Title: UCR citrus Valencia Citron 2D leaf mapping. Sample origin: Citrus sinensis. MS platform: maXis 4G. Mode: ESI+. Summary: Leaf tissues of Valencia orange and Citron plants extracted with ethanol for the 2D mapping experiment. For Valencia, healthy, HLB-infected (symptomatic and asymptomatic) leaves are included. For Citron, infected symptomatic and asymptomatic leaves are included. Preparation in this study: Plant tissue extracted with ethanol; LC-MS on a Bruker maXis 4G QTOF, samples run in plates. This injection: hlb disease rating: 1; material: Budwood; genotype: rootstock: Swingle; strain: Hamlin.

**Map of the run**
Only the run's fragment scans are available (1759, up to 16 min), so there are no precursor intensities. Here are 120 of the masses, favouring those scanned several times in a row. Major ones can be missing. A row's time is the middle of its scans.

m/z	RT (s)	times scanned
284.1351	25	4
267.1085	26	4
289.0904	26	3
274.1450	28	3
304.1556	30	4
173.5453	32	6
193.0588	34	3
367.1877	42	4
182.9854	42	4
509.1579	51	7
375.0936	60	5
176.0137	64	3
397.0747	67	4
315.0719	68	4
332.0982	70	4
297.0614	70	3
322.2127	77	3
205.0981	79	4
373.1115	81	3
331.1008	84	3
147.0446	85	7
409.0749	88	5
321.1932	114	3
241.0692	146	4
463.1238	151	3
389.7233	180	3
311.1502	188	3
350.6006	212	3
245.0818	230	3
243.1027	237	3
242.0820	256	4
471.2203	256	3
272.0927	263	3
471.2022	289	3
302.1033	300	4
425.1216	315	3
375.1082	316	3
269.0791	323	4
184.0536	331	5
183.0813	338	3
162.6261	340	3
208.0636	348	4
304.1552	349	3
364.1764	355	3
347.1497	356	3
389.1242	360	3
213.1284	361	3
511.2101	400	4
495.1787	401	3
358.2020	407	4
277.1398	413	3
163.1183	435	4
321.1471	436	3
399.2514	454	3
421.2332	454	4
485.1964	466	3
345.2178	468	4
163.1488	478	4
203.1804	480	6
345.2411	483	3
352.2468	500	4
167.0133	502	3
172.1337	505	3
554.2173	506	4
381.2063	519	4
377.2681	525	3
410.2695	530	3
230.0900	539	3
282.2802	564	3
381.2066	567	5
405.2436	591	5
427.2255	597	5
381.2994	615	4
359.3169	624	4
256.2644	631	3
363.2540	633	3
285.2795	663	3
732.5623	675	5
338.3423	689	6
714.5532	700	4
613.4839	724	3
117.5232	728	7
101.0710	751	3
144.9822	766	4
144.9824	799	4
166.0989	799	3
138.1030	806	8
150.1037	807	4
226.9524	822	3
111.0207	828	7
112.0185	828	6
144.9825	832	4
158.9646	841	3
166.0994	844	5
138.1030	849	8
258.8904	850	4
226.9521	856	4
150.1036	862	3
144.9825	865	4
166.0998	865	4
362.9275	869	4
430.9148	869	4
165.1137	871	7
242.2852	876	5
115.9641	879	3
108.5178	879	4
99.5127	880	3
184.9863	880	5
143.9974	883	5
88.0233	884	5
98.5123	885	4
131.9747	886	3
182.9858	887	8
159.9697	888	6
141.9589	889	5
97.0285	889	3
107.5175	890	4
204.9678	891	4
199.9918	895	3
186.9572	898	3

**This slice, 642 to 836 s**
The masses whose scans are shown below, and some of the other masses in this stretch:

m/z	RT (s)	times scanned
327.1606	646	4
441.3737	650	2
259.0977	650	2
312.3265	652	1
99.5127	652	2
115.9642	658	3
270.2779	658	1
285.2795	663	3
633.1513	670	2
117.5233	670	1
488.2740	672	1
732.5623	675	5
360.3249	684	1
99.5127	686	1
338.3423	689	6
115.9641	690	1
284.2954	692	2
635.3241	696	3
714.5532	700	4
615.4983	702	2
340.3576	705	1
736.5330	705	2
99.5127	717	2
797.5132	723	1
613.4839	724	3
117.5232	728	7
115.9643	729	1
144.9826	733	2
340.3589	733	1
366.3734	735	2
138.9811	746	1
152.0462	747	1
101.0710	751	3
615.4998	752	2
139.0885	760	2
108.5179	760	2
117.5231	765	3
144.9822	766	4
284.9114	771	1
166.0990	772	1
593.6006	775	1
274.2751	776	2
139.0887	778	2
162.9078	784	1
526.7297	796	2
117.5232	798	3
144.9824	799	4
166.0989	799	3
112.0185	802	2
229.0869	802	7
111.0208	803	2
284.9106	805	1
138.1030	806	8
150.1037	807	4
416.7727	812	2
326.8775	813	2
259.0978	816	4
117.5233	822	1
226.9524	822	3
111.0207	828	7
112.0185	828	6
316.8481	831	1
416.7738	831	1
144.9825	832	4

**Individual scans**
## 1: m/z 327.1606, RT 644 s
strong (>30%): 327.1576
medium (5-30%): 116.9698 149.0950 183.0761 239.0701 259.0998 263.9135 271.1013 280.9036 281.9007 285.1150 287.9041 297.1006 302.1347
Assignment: C20H23O4+; most likely C20H22O4 as [M+H]+. No structure assigned.

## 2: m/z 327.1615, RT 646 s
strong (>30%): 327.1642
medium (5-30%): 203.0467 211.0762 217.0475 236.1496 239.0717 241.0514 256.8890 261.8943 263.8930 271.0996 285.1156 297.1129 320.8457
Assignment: Precursor loses C3H6 to 285.1156, C4H8 to 271.0996. Formula: undetermined. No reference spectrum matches.

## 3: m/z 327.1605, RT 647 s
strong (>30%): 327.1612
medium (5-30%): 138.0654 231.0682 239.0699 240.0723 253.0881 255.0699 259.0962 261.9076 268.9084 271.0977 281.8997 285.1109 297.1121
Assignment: C20H23O4+; most likely C20H22O4 as [M+H]+. No structure assigned.

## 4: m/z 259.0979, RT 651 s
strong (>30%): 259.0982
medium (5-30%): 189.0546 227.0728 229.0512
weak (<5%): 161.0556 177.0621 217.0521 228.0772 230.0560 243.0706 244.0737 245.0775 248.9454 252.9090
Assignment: The ion is C15H15O4+. A better scan would help confirm this.

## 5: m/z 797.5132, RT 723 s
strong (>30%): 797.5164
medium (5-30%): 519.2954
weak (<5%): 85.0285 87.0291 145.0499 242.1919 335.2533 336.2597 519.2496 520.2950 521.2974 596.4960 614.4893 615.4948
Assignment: Fragments with one fitting formula: 85.0285 C4H5O2+. Formula: undetermined. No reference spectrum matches.

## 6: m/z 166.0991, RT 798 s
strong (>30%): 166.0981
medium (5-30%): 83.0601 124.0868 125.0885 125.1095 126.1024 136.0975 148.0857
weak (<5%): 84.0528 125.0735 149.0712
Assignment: C8H12N3O+; most likely C8H11N3O as [M+H]+. No structure assigned. A better scan would help confirm this. Confidence 0.73.
Candidates for C8H11N3O [M+H]+, with the chance of each:
  N-(2,5-dimethylpyrimidin-4-yl)acetamide, CC(=O)Nc1nc(C)ncc1C (in silico) 0.06
  CC(=O)Nc1cnc(C)nc1C (in silico) 0.03
  CC(=O)Nc1nc(C)cnc1C (in silico) 0.03
  other 0.88
Peaks:
  83.0601 C4H7N2+
  124.0868 C6H10N3+
  149.0712 C8H9N2O+
  166.0981 C8H12N3O+ (precursor)

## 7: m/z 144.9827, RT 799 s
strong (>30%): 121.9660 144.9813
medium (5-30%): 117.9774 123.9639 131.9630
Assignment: Likely inorganic or metal-containing ion. Confidence 0.80.

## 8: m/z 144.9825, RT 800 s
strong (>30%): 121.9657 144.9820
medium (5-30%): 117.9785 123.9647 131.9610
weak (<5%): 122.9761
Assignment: Likely inorganic or metal-containing ion. Confidence 0.80.

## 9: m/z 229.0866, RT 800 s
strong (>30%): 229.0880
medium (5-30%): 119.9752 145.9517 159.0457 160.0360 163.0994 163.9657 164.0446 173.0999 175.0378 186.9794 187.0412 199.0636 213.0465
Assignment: Ion formula probably C14H13O3+.

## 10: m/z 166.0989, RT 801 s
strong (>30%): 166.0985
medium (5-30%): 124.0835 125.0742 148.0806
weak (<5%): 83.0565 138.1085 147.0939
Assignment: Ion formula probably C8H12N3O+. A better scan would help confirm this.

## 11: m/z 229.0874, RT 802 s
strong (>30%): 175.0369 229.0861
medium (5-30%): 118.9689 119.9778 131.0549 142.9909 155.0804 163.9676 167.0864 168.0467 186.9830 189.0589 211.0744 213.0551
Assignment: Ion formula probably C14H13O3+.

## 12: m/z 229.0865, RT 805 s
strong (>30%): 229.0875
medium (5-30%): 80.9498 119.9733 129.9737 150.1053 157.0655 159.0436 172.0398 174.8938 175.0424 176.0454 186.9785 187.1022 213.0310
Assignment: Ion formula probably C14H13O3+.

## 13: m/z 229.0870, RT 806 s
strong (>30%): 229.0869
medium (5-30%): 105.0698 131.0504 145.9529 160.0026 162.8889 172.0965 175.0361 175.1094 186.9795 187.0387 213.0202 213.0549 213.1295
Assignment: C14H13O3+; most likely C14H12O3 as [M+H]+. No structure assigned.

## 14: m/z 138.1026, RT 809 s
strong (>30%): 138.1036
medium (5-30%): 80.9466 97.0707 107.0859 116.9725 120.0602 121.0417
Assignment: Ion formula probably C7H12N3+. A better scan would help confirm this.

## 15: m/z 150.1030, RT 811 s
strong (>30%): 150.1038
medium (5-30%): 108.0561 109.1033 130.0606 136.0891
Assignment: C8H12N3+; most likely C8H11N3 as [M+H]+. No structure assigned.

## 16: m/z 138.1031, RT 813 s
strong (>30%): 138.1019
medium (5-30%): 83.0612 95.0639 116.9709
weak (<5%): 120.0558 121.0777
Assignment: C7H12N3+; most likely C7H11N3 as [M+H]+. No structure assigned.

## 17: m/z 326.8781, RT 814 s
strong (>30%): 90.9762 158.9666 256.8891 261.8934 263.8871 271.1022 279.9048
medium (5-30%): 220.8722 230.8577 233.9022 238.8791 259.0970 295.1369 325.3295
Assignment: Ion formula probably C9H5Cl2O3S3+.

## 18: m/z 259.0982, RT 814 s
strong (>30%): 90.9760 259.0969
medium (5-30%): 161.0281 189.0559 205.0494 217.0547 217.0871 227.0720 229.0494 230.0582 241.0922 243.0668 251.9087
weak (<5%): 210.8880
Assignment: The ion is C15H15O4+.

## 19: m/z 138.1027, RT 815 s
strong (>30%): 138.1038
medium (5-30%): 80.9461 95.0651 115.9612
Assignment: C7H12N3+; most likely C7H11N3 as [M+H]+. No structure assigned.

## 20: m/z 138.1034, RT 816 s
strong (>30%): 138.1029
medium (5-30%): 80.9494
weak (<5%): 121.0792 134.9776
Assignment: Ion formula probably C7H12N3+.

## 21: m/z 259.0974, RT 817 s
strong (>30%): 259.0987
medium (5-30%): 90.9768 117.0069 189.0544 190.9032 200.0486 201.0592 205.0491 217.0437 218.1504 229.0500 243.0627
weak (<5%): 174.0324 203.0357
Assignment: C15H15O4+; most likely C15H14O4 as [M+H]+. No structure assigned.

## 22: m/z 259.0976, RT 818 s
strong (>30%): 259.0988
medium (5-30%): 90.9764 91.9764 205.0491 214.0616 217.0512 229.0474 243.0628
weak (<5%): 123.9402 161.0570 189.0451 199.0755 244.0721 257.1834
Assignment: C15H15O4+; most likely C15H14O4 as [M+H]+. No structure assigned.

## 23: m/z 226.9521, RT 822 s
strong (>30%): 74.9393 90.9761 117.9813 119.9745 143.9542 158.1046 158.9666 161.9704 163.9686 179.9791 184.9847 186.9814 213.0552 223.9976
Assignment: Likely salt cluster ion. A better scan would help confirm this. Confidence 0.78.

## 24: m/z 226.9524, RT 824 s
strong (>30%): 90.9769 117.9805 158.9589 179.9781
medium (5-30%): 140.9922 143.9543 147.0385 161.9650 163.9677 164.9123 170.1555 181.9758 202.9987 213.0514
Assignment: Likely salt cluster ion. A better scan would help confirm this. Confidence 0.78.

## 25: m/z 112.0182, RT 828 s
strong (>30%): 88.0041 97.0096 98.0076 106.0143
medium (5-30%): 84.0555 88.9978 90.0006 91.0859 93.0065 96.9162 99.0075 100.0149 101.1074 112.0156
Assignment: Formula: undetermined. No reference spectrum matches.

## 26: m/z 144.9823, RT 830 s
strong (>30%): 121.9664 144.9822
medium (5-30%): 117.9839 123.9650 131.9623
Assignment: Likely inorganic or metal-containing ion. Confidence 0.80.

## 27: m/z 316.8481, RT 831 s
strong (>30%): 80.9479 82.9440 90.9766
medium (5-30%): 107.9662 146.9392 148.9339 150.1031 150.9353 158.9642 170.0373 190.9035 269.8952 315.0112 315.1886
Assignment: Likely inorganic or metal-containing ion. A better scan would help confirm this. Confidence 0.68.

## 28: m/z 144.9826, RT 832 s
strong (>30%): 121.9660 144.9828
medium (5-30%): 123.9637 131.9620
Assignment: Likely inorganic or metal-containing ion. Confidence 0.80.

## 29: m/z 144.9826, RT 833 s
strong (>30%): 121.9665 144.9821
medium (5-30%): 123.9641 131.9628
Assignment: Likely inorganic or metal-containing ion. Confidence 0.80.

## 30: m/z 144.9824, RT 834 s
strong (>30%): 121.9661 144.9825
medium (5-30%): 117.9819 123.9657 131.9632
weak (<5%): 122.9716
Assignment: Likely inorganic or metal-containing ion. Confidence 0.80.

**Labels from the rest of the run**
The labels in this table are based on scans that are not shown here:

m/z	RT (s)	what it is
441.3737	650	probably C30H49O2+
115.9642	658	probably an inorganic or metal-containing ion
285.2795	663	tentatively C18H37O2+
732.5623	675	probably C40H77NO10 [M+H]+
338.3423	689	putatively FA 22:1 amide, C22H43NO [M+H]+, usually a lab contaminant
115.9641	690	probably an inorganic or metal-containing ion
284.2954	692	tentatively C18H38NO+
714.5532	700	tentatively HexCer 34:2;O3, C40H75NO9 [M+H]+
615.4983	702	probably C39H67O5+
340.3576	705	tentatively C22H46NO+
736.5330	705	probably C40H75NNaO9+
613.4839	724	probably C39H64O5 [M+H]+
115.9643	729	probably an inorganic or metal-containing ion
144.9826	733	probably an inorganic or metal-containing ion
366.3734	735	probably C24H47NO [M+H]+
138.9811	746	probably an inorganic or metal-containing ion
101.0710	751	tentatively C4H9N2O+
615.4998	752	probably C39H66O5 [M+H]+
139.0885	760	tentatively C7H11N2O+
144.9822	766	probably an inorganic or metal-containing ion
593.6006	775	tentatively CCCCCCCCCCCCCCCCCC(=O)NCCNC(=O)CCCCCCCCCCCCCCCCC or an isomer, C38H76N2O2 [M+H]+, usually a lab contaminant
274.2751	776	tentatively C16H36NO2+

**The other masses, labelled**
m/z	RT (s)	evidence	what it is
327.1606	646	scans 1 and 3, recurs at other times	probably C20H22O4 [M+H]+ (perhaps background, or a peak's tail)
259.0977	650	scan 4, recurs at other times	probably C15H15O4+ (perhaps background, or a peak's tail)
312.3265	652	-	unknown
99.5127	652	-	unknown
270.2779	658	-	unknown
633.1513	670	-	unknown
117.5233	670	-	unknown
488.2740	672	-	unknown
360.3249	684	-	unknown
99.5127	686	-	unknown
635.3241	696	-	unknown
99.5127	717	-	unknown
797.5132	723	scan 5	unknown
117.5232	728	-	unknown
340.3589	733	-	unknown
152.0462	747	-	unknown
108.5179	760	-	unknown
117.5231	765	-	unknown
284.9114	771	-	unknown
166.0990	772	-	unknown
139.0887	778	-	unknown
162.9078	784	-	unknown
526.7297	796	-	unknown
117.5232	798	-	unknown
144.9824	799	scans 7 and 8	probably an inorganic or metal-containing ion
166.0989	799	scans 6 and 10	probably C8H11N3O [M+H]+
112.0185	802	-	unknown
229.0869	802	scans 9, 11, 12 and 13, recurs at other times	probably C14H12O3 [M+H]+ (perhaps background, or a peak's tail)
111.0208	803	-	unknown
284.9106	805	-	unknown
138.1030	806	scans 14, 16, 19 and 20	probably C7H11N3 [M+H]+
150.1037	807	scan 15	probably C8H11N3 [M+H]+
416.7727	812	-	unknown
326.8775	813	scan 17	tentatively C9H5Cl2O3S3+
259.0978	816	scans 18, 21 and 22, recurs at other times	probably C15H14O4 [M+H]+ (perhaps background, or a peak's tail)
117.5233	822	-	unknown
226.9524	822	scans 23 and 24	probably a salt cluster ion
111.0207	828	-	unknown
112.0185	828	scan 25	unknown
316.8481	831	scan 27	probably an inorganic or metal-containing ion
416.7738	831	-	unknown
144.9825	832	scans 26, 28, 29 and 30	probably an inorganic or metal-containing ion